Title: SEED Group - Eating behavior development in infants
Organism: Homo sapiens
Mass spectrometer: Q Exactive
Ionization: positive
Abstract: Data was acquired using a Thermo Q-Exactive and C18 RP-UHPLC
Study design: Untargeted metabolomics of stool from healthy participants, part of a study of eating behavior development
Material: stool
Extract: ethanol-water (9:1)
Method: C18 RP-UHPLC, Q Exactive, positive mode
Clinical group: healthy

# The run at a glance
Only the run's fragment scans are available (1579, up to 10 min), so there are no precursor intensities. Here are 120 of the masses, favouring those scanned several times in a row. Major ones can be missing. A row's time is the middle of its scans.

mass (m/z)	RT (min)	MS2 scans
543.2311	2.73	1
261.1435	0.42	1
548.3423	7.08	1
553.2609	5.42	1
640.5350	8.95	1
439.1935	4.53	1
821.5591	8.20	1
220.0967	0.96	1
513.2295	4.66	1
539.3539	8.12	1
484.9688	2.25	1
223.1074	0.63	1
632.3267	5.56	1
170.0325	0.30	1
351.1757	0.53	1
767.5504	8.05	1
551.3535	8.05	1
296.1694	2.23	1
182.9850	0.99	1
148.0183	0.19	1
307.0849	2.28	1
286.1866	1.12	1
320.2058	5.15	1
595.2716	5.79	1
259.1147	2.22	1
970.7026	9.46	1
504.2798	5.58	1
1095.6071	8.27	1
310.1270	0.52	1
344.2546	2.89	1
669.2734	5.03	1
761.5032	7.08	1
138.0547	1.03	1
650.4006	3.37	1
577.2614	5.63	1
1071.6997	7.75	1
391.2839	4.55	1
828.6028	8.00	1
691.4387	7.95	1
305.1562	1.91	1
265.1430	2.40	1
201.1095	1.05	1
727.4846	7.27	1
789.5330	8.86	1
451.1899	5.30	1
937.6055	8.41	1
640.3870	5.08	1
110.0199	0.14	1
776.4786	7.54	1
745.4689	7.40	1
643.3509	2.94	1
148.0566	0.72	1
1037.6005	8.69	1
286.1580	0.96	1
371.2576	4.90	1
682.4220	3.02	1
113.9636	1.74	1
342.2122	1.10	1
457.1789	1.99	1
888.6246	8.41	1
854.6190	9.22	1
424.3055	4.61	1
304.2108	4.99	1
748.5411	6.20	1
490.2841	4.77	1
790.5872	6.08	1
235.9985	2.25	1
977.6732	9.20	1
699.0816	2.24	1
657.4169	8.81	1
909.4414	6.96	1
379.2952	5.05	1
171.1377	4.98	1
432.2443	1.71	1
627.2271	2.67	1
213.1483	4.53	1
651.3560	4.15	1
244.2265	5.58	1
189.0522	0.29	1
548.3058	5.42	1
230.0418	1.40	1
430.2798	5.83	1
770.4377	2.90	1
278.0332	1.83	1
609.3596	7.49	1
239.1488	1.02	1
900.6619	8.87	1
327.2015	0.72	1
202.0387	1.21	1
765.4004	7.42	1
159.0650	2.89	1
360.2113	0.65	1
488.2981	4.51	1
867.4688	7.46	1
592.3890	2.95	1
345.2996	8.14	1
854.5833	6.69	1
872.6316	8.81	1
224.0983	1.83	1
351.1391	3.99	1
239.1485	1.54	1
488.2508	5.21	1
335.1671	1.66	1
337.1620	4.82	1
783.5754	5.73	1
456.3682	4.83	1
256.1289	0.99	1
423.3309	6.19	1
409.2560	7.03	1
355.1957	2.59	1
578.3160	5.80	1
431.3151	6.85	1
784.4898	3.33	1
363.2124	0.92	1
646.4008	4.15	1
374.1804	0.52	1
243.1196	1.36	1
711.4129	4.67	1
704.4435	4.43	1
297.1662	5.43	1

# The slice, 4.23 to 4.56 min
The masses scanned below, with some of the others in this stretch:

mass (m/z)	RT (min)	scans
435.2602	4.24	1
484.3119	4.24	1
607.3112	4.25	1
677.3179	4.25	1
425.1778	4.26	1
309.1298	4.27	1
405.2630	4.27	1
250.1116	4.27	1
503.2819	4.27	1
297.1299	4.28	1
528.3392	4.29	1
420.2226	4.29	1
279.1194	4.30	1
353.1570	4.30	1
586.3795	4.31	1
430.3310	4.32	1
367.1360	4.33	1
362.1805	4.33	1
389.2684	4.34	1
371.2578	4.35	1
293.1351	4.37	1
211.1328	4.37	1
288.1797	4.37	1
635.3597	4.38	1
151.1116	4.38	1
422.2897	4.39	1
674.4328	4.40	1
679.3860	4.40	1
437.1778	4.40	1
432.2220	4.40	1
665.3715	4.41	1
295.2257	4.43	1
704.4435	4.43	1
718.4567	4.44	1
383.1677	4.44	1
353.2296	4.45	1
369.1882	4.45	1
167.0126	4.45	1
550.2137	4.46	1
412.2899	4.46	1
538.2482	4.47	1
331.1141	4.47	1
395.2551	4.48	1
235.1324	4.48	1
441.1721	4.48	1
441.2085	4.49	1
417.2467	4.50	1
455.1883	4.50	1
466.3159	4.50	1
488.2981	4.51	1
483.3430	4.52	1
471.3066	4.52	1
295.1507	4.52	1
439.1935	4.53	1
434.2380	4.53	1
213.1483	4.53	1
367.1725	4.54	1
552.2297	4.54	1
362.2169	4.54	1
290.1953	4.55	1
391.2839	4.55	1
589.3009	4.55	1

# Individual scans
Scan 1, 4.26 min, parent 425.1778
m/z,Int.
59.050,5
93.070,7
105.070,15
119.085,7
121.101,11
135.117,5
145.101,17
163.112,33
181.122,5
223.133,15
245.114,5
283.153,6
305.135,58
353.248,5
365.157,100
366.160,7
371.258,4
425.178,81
C19H30NaO9+; most likely C19H30O9 as [M+Na]+. No structure assigned. Estimated probability 0.97.
Structure candidates for C19H30O9 [M+Na]+, most likely first: CCC(OC(C)=O)C(C)C1OC(OC(C)=O)(C(=O)OC)CC(OC(C)=O)C1C: 7%; CC(=O)OCC(OC(C)=O)C(OC(C)=O)C1OC(C)(C)CC(OC(C)=O)C1C: 5%; CCC(OC(C)=O)C(OC(C)=O)C1OC(C)(C(=O)OC)CC(OC(C)=O)C1C: 4%; CCC(OC(C)=O)C(OC(C)=O)C1OC(OC(C)=O)(C(=O)OC)CC(C)C1C: 4%; other: 80%
Peak formulas, by exact mass: 59.050 C3H7O+; 93.070 C7H9+; 105.070 C8H9+; 119.085 C9H11+; 121.101 C9H13+; 135.117 C10H15+; 145.101 C11H13+; 163.112 C11H15O+; 181.122 C11H17O2+; 223.133 C13H19O3+; 245.114 C13H18NaO3+; 283.153 C15H23O5+; 305.135 C15H22NaO5+; 365.157 C17H26NaO7+ (loss of C2H4O2); 425.178 C19H30NaO9+ precursor

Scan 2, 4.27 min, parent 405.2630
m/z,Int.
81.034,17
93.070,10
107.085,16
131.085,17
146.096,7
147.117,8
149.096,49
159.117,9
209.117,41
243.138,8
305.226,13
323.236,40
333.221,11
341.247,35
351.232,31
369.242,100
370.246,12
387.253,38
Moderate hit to 3a-7,12-diketo-cholanic-acid, CC(CCC(=O)O)C1CCC2C3C(=O)CC4CC(O)CCC4(C)C3CC(=O)C12C; C24H36O5 as [M+H]+. The formula is firmer than the structure. Class: Steroids and steroid derivatives.
Peak formulas, by exact mass: 93.070 C7H9+; 107.085 C8H11+; 131.085 C10H11+; 147.117 C11H15+; 149.096 C10H13O+; 159.117 C12H15+; 243.138 C16H19O2+; 305.226 C23H29+; 323.236 C23H31O+; 333.221 C24H29O+; 341.247 C23H33O2+ (loss of CH2O2 + H2O); 351.232 C24H31O2+ (loss of 3 H2O); 369.242 C24H33O3+ (loss of 2 H2O); 387.253 C24H35O4+ (loss of H2O)

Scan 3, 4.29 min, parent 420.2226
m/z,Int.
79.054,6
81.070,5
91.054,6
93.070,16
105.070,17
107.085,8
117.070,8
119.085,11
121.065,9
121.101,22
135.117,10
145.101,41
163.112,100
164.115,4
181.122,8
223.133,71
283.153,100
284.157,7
Comes out with scan 1, and together they fit one molecule, C19H30O9, as [M+Na]+ there and [M+NH4]+ here. The ion is then C19H34NO9+.
Structure candidates for C19H30O9 [M+NH4]+, most likely first: CC(=O)OCC(OC(C)=O)C(OC(C)=O)C1OC(C)(C)CC(OC(C)=O)C1C: 7%; CCC(OC(C)=O)C(C)C1OC(OC(C)=O)(C(=O)OC)CC(OC(C)=O)C1C: 3%; other: 90%
Peak formulas, by exact mass: 79.054 C6H7+; 81.070 C6H9+; 91.054 C7H7+; 93.070 C7H9+; 105.070 C8H9+; 107.085 C8H11+; 117.070 C9H9+; 119.085 C9H11+; 121.065 C8H9O+; 121.101 C9H13+; 135.117 C10H15+; 145.101 C11H13+; 163.112 C11H15O+; 181.122 C11H17O2+; 223.133 C13H19O3+; 283.153 C15H23O5+

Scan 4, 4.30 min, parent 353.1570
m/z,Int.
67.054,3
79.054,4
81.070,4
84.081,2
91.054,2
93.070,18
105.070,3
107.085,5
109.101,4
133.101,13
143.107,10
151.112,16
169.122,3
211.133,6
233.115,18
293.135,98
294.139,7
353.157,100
C16H26NaO7+; most likely C16H26O7 as [M+Na]+. No structure assigned. Estimated probability 0.93.
Peak formulas, by exact mass: 93.070 C7H9+; 107.085 C8H11+; 143.107 C8H15O2+; 151.112 C10H15O+; 211.133 C12H19O3+; 233.115 C12H18NaO3+; 293.135 C14H22NaO5+ (loss of C2H4O2); 353.157 C16H26NaO7+ precursor

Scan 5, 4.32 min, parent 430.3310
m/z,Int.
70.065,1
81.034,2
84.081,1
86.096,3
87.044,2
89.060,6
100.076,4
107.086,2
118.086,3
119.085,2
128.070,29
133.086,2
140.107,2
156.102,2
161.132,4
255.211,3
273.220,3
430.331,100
C27H44NO3+; most likely C27H43NO3 as [M+H]+. No structure assigned. Estimated probability 0.89.
Peak formulas, by exact mass: 70.065 C4H8N+; 81.034 C5H5O+; 84.081 C5H10N+; 86.096 C5H12N+; 87.044 C4H7O2+; 100.076 C5H10NO+; 107.086 C8H11+; 118.086 C5H12NO2+; 119.085 C9H11+; 128.070 C6H10NO2+; 140.107 C8H14NO+; 156.102 C8H14NO2+; 161.132 C12H17+; 255.211 C19H27+; 273.220 C19H29O+; 430.331 C27H44NO3+ precursor

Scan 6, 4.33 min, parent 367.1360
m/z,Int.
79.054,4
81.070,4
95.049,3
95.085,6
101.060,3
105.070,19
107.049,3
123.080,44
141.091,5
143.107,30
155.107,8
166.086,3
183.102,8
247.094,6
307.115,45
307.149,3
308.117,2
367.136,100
C16H24NaO8+; most likely C16H24O8 as [M+Na]+. No structure assigned. Estimated probability 0.98. Class: Carboxylic acids and derivatives.
Structure candidates for C16H24O8 [M+Na]+, most likely first: CC(=O)OC1C(C)C(C)C(OC(C)=O)C(OC(C)=O)C1OC(C)=O: 25%; [(2R,3S)-2,3,5-triacetyloxyoct-7-enyl] acetate, C=CCC(CC(OC(C)=O)C(COC(C)=O)OC(C)=O)OC(C)=O: 6%; (2,3,4-triacetyloxy-5-methylcyclohexyl)methyl acetate, CC(=O)OCC1CC(C)C(OC(C)=O)C(OC(C)=O)C1OC(C)=O: 5%; [(1R,2S,5R,6S)-2,5,6-triacetyloxycyclooctyl] acetate, CC(=O)OC1CCC(OC(C)=O)C(OC(C)=O)CCC1OC(C)=O: 4%; other: 60%
Peak formulas, by exact mass: 79.054 C6H7+; 81.070 C6H9+; 95.049 C6H7O+; 95.085 C7H11+; 101.060 C5H9O2+; 105.070 C8H9+; 107.049 C7H7O+; 123.080 C8H11O+; 141.091 C8H13O2+; 143.107 C8H15O2+; 155.107 C9H15O2+; 183.102 C10H15O3+; 247.094 C12H16NaO4+; 307.115 C14H20NaO6+ (loss of C2H4O2); 367.136 C16H24NaO8+ precursor

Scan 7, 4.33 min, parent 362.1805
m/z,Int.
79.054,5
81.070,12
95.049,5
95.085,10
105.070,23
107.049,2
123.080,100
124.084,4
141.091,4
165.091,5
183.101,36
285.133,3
Comes out with scan 6, and the two masses fit one molecule, C16H24O8, as [M+Na]+ there and [M+NH4]+ here. That would make the ion C16H28NO8+.
Peak formulas, by exact mass: 79.054 C6H7+; 81.070 C6H9+; 95.049 C6H7O+; 95.085 C7H11+; 105.070 C8H9+; 123.080 C8H11O+; 141.091 C8H13O2+; 165.091 C10H13O2+; 183.101 C10H15O3+

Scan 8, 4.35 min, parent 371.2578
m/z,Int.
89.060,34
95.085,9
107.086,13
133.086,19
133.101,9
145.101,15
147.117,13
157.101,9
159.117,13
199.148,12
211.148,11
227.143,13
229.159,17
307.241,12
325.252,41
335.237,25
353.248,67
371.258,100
The ion is C24H35O3+. Estimated probability 1.00. Class: Steroids and steroid derivatives.
Structure candidates for C24H36O4 [M+H-H2O]+, most likely first: 3,12-Diketocholanic acid, CC(CCC(=O)O)C1CCC2C3CCC4CC(=O)CCC4(C)C3CC(=O)C12C: 25%; other: 75%
Peak formulas, by exact mass: 95.085 C7H11+; 107.086 C8H11+; 145.101 C11H13+; 147.117 C11H15+; 157.101 C12H13+; 159.117 C12H15+; 199.148 C15H19+; 211.148 C16H19+; 227.143 C16H19O+; 229.159 C16H21O+; 307.241 C23H31+ (loss of CH2O2 + H2O); 325.252 C23H33O+ (loss of CH2O2); 335.237 C24H31O+ (loss of 2 H2O); 353.248 C24H33O2+ (loss of H2O); 371.258 C24H35O3+ precursor

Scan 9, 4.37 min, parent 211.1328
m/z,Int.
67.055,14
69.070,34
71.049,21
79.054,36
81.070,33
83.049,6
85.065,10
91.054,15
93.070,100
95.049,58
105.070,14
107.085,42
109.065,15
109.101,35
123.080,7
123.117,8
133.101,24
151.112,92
The ion is C12H19O3+. Estimated probability 1.00.
Peak formulas, by exact mass: 67.055 C5H7+; 69.070 C5H9+; 71.049 C4H7O+; 79.054 C6H7+; 81.070 C6H9+; 83.049 C5H7O+; 85.065 C5H9O+; 91.054 C7H7+; 93.070 C7H9+; 95.049 C6H7O+; 105.070 C8H9+; 107.085 C8H11+; 109.065 C7H9O+; 109.101 C8H13+; 123.080 C8H11O+ (loss of C4H8O2); 123.117 C9H15+ (loss of C3H4O3); 151.112 C10H15O+ (loss of C2H4O2)

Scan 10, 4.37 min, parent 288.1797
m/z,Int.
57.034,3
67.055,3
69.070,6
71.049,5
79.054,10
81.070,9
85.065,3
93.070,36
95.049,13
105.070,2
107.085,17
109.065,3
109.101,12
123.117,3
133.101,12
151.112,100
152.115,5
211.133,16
C14H26NO5+; most likely C14H22O5 as [M+NH4]+. No structure assigned. Estimated probability 0.95.
Peak formulas, by exact mass: 69.070 C5H9+; 71.049 C4H7O+; 79.054 C6H7+; 81.070 C6H9+; 93.070 C7H9+; 95.049 C6H7O+; 107.085 C8H11+; 109.101 C8H13+; 151.112 C10H15O+; 211.133 C12H19O3+ (loss of C2H7NO2)

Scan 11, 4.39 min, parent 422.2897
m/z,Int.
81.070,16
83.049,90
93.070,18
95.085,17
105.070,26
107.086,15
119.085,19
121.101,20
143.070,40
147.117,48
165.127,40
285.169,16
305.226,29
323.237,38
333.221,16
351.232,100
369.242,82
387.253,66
The ion is C24H40NO5+. Estimated probability 1.00. Class: Steroids and steroid derivatives.
Peak formulas, by exact mass: 81.070 C6H9+; 83.049 C5H7O+; 93.070 C7H9+; 95.085 C7H11+; 105.070 C8H9+; 107.086 C8H11+; 119.085 C9H11+; 121.101 C9H13+; 143.070 C7H11O3+; 147.117 C11H15+; 165.127 C11H17O+; 285.169 C15H25O5+; 305.226 C23H29+; 323.237 C23H31O+; 333.221 C24H29O+; 351.232 C24H31O2+; 369.242 C24H33O3+ (loss of 2 H2O + NH3); 387.253 C24H35O4+ (loss of H2O + NH3)

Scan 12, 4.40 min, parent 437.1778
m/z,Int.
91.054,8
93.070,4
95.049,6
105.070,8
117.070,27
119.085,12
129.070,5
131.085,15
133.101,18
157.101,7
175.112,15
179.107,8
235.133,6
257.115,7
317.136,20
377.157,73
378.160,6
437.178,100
C20H30NaO9+; most likely C20H30O9 as [M+Na]+. No structure assigned. Estimated probability 0.98. Class: Carboxylic acids and derivatives.
Peak formulas, by exact mass: 91.054 C7H7+; 93.070 C7H9+; 95.049 C6H7O+; 105.070 C8H9+; 117.070 C9H9+; 119.085 C9H11+; 129.070 C10H9+; 131.085 C10H11+; 157.101 C12H13+; 175.112 C12H15O+; 179.107 C11H15O2+; 235.133 C14H19O3+; 257.115 C14H18NaO3+; 317.136 C16H22NaO5+; 377.157 C18H26NaO7+ (loss of C2H4O2); 437.178 C20H30NaO9+ precursor

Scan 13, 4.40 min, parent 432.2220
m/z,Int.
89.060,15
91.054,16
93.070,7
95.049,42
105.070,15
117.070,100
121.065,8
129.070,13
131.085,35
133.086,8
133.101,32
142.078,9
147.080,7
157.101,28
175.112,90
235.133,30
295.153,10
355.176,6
Comes out with scan 12, and the two masses fit one molecule, C20H30O9, as [M+Na]+ there and [M+NH4]+ here. That would make the ion C20H34NO9+.
Peak formulas, by exact mass: 89.060 C4H9O2+; 91.054 C7H7+; 93.070 C7H9+; 95.049 C6H7O+; 105.070 C8H9+; 117.070 C9H9+; 121.065 C8H9O+; 129.070 C10H9+; 131.085 C10H11+; 147.080 C10H11O+; 157.101 C12H13+; 175.112 C12H15O+; 235.133 C14H19O3+; 295.153 C16H23O5+; 355.176 C18H27O7+ (loss of C2H7NO2)

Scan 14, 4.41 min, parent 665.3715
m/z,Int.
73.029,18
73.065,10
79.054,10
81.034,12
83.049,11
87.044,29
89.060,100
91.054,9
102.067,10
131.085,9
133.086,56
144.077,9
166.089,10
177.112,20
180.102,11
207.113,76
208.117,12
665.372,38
C30H58NaO14+; most likely C30H58O14 as [M+Na]+. No structure assigned. Another ion of the same compound would help confirm this. Estimated probability 0.92.
Peak formulas, by exact mass: 73.029 C3H5O2+; 73.065 C4H9O+; 79.054 C6H7+; 81.034 C5H5O+; 83.049 C5H7O+; 87.044 C4H7O2+; 89.060 C4H9O2+; 91.054 C7H7+; 131.085 C10H11+; 177.112 C8H17O4+; 665.372 C30H58NaO14+ precursor

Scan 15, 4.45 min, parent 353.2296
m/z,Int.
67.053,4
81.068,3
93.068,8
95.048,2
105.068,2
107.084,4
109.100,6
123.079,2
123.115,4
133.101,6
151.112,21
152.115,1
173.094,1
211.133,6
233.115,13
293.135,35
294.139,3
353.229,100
C18H34NaO5+; most likely C18H34O5 as [M+Na]+. No structure assigned. Estimated probability 0.75.
Peak formulas, by exact mass: 95.048 C4H8NaO+; 123.079 C6H12NaO+; 151.112 C10H15O+; 211.133 C12H19O3+; 353.229 C18H34NaO5+ precursor

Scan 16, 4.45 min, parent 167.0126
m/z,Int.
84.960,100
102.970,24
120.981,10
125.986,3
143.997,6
Reads as inorganic or metal-containing ion. Estimated probability 0.80.

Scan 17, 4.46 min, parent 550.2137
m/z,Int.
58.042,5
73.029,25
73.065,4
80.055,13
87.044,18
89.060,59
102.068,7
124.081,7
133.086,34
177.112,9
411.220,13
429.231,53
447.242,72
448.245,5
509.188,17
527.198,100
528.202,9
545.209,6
Fragments with one fitting formula: 89.060 C4H9O2+, 87.044 C4H7O2+, 73.029 C3H5O2+. Commonly read as 89.060 (polyethylene glycol unit), though other structures fit.

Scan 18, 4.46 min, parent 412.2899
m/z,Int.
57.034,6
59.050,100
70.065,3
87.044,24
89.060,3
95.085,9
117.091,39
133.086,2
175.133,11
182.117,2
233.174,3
Tentative composition C19H42NO8+. Estimated probability 0.66.
Structure candidates for C19H38O8 [M+NH4]+, most likely first: CC(COC(C)COC(C)COC(C)COC(C)COC(C)CO)OC=O (in silico): 10%; CC(O)COC(C)COC(C)COC(C)COC(C)COC(C)COC=O (in silico): 6%; other: 84%
Peak formulas, by exact mass: 57.034 C3H5O+; 59.050 C3H7O+; 87.044 C4H7O2+; 95.085 C7H11+; 117.091 C6H13O2+; 175.133 C9H19O3+

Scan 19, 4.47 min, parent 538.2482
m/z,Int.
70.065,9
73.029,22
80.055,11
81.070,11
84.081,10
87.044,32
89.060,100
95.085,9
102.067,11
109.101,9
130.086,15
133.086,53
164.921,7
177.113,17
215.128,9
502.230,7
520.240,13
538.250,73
Precursor ion composition C23H40NO13+; no structure assigned.
Peak formulas, by exact mass: 70.065 C4H8N+; 73.029 C3H5O2+; 81.070 C6H9+; 84.081 C5H10N+; 87.044 C4H7O2+; 89.060 C4H9O2+; 95.085 C7H11+; 109.101 C8H13+; 130.086 C6H12NO2+; 177.113 C8H17O4+; 215.128 C11H19O4+; 502.230 C23H36NO11+ (loss of 2 H2O); 520.240 C23H38NO12+ (loss of H2O); 538.250 C23H40NO13+ precursor

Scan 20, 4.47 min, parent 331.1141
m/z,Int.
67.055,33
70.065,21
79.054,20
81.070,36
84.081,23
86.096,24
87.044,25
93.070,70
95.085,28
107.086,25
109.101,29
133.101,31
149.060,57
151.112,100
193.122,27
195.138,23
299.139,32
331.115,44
Fragments with one fitting formula: 151.112 C10H15O+, 109.101 C8H13+, 107.086 C8H11+, 95.085 C7H11+, 93.070 C7H9+, 87.044 C4H7O2+, 86.096 C5H12N+, 84.081 C5H10N+, 81.070 C6H9+, 79.054 C6H7+, 70.065 C4H8N+, 67.055 C5H7+. Commonly read as 86.096 (leucine or isoleucine immonium), 84.081 (lysine or pipecolate immonium), 70.065 (proline immonium), though other structures fit. Ranked ion formulas (unconfirmed): C13H19N2O8+, score 0.25; C14H23N2O3S2+, score 0.15.

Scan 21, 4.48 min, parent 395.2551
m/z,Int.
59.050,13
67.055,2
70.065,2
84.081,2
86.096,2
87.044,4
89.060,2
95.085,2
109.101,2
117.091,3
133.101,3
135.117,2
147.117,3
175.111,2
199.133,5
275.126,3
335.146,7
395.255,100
Fragments with one fitting formula: 147.117 C11H15+, 135.117 C10H15+, 117.091 C6H13O2+, 109.101 C8H13+, 95.085 C7H11+, 89.060 C4H9O2+, 87.044 C4H7O2+, 86.096 C5H12N+, 84.081 C5H10N+, 70.065 C4H8N+, 67.055 C5H7+, 59.050 C3H7O+. Commonly read as 86.096 (leucine or isoleucine immonium), 84.081 (lysine or pipecolate immonium), though other structures fit.

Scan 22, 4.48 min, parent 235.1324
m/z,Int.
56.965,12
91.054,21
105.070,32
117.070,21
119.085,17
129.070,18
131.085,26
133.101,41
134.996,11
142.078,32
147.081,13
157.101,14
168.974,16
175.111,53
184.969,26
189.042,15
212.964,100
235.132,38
The ion is C14H19O3+. Estimated probability 0.99.
Peak formulas, by exact mass: 91.054 C7H7+; 105.070 C8H9+; 117.070 C9H9+; 119.085 C9H11+; 129.070 C10H9+; 131.085 C10H11+; 142.078 C11H10+•; 147.081 C10H11O+ (loss of C4H8O2); 157.101 C12H13+ (loss of C2H6O3); 175.111 C12H15O+ (loss of C2H4O2); 235.132 C14H19O3+ precursor

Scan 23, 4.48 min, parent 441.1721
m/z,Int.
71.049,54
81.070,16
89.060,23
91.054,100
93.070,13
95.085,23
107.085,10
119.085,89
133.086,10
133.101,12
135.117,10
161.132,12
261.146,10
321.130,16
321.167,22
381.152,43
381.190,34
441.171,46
Tentative composition C19H30NaO10+. This spectrum alone may not be enough to confirm it. Estimated probability 0.52.
Peak formulas, by exact mass: 71.049 C4H7O+; 81.070 C6H9+; 89.060 C4H9O2+; 91.054 C7H7+; 93.070 C7H9+; 95.085 C7H11+; 107.085 C8H11+; 119.085 C9H11+; 135.117 C10H15+; 161.132 C12H17+; 261.146 C14H22NaO3+; 321.130 C15H22NaO6+; 321.167 C16H26NaO5+; 381.152 C17H26NaO8+ (loss of C2H4O2); 441.171 C19H30NaO10+ precursor

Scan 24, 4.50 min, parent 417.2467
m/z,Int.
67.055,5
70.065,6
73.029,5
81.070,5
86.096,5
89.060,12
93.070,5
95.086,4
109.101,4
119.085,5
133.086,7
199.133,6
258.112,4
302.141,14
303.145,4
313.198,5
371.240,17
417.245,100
Mass differences fit CH2O2 to 371.240. Fragments with one fitting formula: 119.085 C9H11+, 109.101 C8H13+, 95.086 C7H11+, 93.070 C7H9+, 89.060 C4H9O2+, 86.096 C5H12N+, 81.070 C6H9+, 73.029 C3H5O2+, 70.065 C4H8N+, 67.055 C5H7+. Commonly read as 89.060 (polyethylene glycol unit), 86.096 (leucine or isoleucine immonium), 70.065 (proline immonium), though other structures fit.

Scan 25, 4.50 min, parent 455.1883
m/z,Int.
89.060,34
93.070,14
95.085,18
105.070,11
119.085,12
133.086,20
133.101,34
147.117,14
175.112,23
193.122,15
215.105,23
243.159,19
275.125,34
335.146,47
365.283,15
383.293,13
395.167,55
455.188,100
Mass differences fit C2H4O2 to 395.167, C6H12O6 to 275.125. Fragments with one fitting formula: 147.117 C11H15+, 119.085 C9H11+, 105.070 C8H9+, 95.085 C7H11+, 93.070 C7H9+, 89.060 C4H9O2+. Commonly read as 89.060 (polyethylene glycol unit), though other structures fit.

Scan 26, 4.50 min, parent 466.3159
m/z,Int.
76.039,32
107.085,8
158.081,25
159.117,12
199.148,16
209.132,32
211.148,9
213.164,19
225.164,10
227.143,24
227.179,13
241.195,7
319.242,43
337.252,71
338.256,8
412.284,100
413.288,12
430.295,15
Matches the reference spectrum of glycocholic acid. Formula C26H43NO6, ion [M+H]+, structure CC(CCC(=O)NCC(=O)O)C1CCC2C3C(O)CC4CC(O)CCC4(C)C3CC(O)C12C. A positional isomer or stereoisomer could give the same spectrum. Compound class: Steroids and steroid derivatives.
Peak formulas, by exact mass: 76.039 C2H6NO2+; 107.085 C8H11+; 158.081 C7H12NO3+ from *C(C)CCC(=O)NCC(=O)O; 159.117 C12H15+; 199.148 C15H19+; 209.132 C16H17+; 211.148 C16H19+; 213.164 C16H21+; 225.164 C17H21+; 227.143 C16H19O+; 227.179 C17H23+; 241.195 C18H25+; 319.242 C24H31+; 337.252 C24H33O+; 412.284 C26H38NO3+ (loss of 3 H2O); 430.295 C26H40NO4+ (loss of 2 H2O)

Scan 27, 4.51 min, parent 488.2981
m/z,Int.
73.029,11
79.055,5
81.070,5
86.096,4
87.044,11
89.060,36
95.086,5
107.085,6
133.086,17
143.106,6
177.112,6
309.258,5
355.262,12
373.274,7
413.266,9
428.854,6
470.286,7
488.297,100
Appears at about the same time as scan 26, and together they fit one molecule, C26H43NO6, as [M+H]+ there and [M+Na]+ here. That would make the ion C26H43NNaO6+.
Peak formulas, by exact mass: 73.029 C3H5O2+; 79.055 C6H7+; 81.070 C6H9+; 86.096 C5H12N+; 87.044 C4H7O2+; 95.086 C7H11+; 107.085 C8H11+; 143.106 C8H15O2+; 309.258 C23H33+; 373.274 C24H37O3+; 413.266 C24H38NaO4+ (loss of C2H5NO2); 470.286 C26H41NNaO5+ (loss of H2O); 488.297 C26H43NNaO6+ precursor

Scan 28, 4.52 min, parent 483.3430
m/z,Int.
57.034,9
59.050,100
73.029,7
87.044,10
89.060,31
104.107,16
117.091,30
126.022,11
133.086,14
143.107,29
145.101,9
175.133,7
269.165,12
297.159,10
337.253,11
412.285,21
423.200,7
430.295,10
Elutes with scan 26, and together they fit one molecule, C26H43NO6, as [M+H]+ there and [M+NH4]+ here. Likely glycocholic acid, CC(CCC(=O)NCC(=O)O)C1CCC2C3C(O)CC4CC(O)CCC4(C)C3CC(O)C12C or a close isomer (C26H43NO6, [M+NH4]+). Estimated probability 0.73.
Structure candidates for C26H43NO6 [M+NH4]+, most likely first: glycocholic acid, CC(CCC(=O)NCC(=O)O)C1CCC2C3C(O)CC4CC(O)CCC4(C)C3CC(O)C12C: 8%; CC(CCC(=O)NCC(=O)O)C1CCC2C3(O)CCC4CC(O)CCC4(C)C3CC(O)C12C: 5%; other: 87%
Peak formulas, by exact mass: 57.034 C3H5O+; 59.050 C3H7O+; 73.029 C3H5O2+; 87.044 C4H7O2+; 104.107 C5H14NO+; 117.091 C6H13O2+; 143.107 C8H15O2+; 145.101 C11H13+; 175.133 C9H19O3+; 337.253 C24H33O+; 412.285 C26H38NO3+; 430.295 C26H40NO4+ (loss of 2 H2O + NH3)

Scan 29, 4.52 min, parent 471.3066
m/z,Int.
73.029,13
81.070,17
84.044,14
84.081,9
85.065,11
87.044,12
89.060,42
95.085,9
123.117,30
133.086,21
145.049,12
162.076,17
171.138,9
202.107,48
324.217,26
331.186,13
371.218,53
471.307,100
Tentative composition C24H43N2O7+. A better scan would help confirm this. Estimated probability 0.74.
Peak formulas, by exact mass: 73.029 C3H5O2+; 81.070 C6H9+; 84.044 C4H6NO+; 84.081 C5H10N+; 85.065 C5H9O+; 87.044 C4H7O2+; 95.085 C7H11+; 123.117 C9H15+; 145.049 C6H9O4+; 162.076 C6H12NO4+; 171.138 C10H19O2+; 202.107 C9H16NO4+; 324.217 C18H30NO4+; 331.186 C15H27N2O6+; 371.218 C18H31N2O6+; 471.307 C24H43N2O7+ precursor

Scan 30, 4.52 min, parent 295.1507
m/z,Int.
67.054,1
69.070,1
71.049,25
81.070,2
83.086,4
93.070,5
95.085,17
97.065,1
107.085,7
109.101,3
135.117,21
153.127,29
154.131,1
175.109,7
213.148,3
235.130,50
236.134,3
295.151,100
C14H24NaO5+; most likely C14H24O5 as [M+Na]+. No structure assigned. A better scan would help confirm this. Estimated probability 0.84.
Peak formulas, by exact mass: 71.049 C4H7O+; 81.070 C6H9+; 83.086 C6H11+; 93.070 C7H9+; 95.085 C7H11+; 107.085 C8H11+; 109.101 C8H13+; 135.117 C10H15+; 153.127 C10H17O+; 175.109 C10H16NaO+; 213.148 C12H21O3+ (loss of C2H3NaO2); 235.130 C12H20NaO3+ (loss of C2H4O2); 295.151 C14H24NaO5+ precursor

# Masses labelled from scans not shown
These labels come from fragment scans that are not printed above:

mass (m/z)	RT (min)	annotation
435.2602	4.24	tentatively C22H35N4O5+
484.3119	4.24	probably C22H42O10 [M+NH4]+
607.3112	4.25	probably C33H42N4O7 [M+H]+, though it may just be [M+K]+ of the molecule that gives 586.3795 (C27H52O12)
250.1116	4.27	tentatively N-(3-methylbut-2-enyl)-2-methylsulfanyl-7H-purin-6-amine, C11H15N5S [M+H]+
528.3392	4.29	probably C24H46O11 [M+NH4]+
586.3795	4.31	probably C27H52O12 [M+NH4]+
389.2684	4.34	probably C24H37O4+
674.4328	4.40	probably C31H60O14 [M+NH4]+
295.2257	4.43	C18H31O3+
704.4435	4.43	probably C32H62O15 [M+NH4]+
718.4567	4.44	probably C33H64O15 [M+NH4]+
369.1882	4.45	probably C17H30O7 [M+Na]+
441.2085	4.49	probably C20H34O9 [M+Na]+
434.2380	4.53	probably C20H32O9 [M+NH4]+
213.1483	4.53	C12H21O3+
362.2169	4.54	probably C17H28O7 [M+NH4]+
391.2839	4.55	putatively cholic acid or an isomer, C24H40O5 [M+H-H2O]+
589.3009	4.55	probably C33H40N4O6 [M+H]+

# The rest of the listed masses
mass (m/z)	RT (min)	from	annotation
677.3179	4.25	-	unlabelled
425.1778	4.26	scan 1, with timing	probably [M+Na]+ of the molecule that gives 420.2226 (C19H30O9)
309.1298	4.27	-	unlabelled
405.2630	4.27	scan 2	tentatively 3a-7,12-diketo-cholanic-acid or an isomer, C24H36O5 [M+H]+
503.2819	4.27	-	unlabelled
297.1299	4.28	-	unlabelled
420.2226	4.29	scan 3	probably C19H30O9 [M+NH4]+
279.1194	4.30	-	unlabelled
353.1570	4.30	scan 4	probably C16H26O7 [M+Na]+
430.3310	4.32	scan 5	probably C27H43NO3 [M+H]+
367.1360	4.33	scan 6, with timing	probably [M+Na]+ of the molecule that gives 362.1805 (C16H24O8)
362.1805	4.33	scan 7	probably C16H24O8 [M+NH4]+
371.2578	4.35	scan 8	C24H35O3+
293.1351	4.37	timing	probably [M+Na]+ of the molecule that gives 288.1797 (C14H22O5)
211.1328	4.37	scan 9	C12H19O3+
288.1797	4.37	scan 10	probably C14H22O5 [M+NH4]+
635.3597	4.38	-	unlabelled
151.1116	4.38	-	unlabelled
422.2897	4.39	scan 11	C24H40NO5+
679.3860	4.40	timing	probably [M+Na]+ of the molecule that gives 674.4328 (C31H60O14)
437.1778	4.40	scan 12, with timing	probably [M+Na]+ of the molecule that gives 432.2220 (C20H30O9)
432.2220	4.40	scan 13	probably C20H30O9 [M+NH4]+
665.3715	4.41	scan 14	probably C30H58O14 [M+Na]+
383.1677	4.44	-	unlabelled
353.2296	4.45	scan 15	probably C18H34O5 [M+Na]+
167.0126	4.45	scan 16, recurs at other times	probably an inorganic or metal-containing ion (perhaps background, or a peak's tail)
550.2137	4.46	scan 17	unlabelled
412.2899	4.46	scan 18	tentatively C19H42NO8+
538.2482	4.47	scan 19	C23H40NO13+
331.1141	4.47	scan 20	unlabelled
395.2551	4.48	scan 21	unlabelled
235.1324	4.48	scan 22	C14H19O3+
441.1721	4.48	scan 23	tentatively C19H30NaO10+
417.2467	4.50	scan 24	unlabelled
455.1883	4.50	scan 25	unlabelled
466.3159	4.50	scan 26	putatively glycocholic acid, C26H43NO6 [M+H]+
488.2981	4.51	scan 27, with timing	probably [M+Na]+ of the molecule that gives 466.3159 (putatively glycocholic acid)
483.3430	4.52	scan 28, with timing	probably [M+NH4]+ of the molecule that gives 466.3159 (putatively glycocholic acid)
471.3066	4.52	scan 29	tentatively C24H43N2O7+
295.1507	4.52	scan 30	probably C14H24O5 [M+Na]+
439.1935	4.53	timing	probably [M+Na]+ of the molecule that gives 434.2380 (C20H32O9)
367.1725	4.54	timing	probably [M+Na]+ of the molecule that gives 362.2169 (C17H28O7)
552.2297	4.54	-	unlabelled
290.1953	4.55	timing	probably [M+NH4]+ of the molecule that gives 295.1507 (C14H24O5)

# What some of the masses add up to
- At 4.29 min, 2 masses probably come from one molecule, C19H30O9: 420.2226 [M+NH4]+ and 425.1778 [M+Na]+.
- At 4.33 min, 2 masses probably come from one molecule, C16H24O8: 362.1805 [M+NH4]+ and 367.1360 [M+Na]+.
- At 4.37 min, 2 masses probably come from one molecule, C14H22O5: 288.1797 [M+NH4]+ and 293.1351 [M+Na]+.
- At 4.40 min, 2 masses probably come from one molecule, C31H60O14: 674.4328 [M+NH4]+ and 679.3860 [M+Na]+.
- At 4.40 min, 2 masses probably come from one molecule, C20H30O9: 432.2220 [M+NH4]+ and 437.1778 [M+Na]+.
- At 4.50 min, 3 masses probably come from one molecule, putatively glycocholic acid (C26H43NO6): 466.3159 [M+H]+, 488.2981 [M+Na]+ and 483.3430 [M+NH4]+.
- At 4.52 min, 2 masses probably come from one molecule, C14H24O5: 295.1507 [M+Na]+ and 290.1953 [M+NH4]+.
- At 4.53 min, 2 masses probably come from one molecule, C20H32O9: 434.2380 [M+NH4]+ and 439.1935 [M+Na]+.
- At 4.54 min, 2 masses probably come from one molecule, C17H28O7: 362.2169 [M+NH4]+ and 367.1725 [M+Na]+.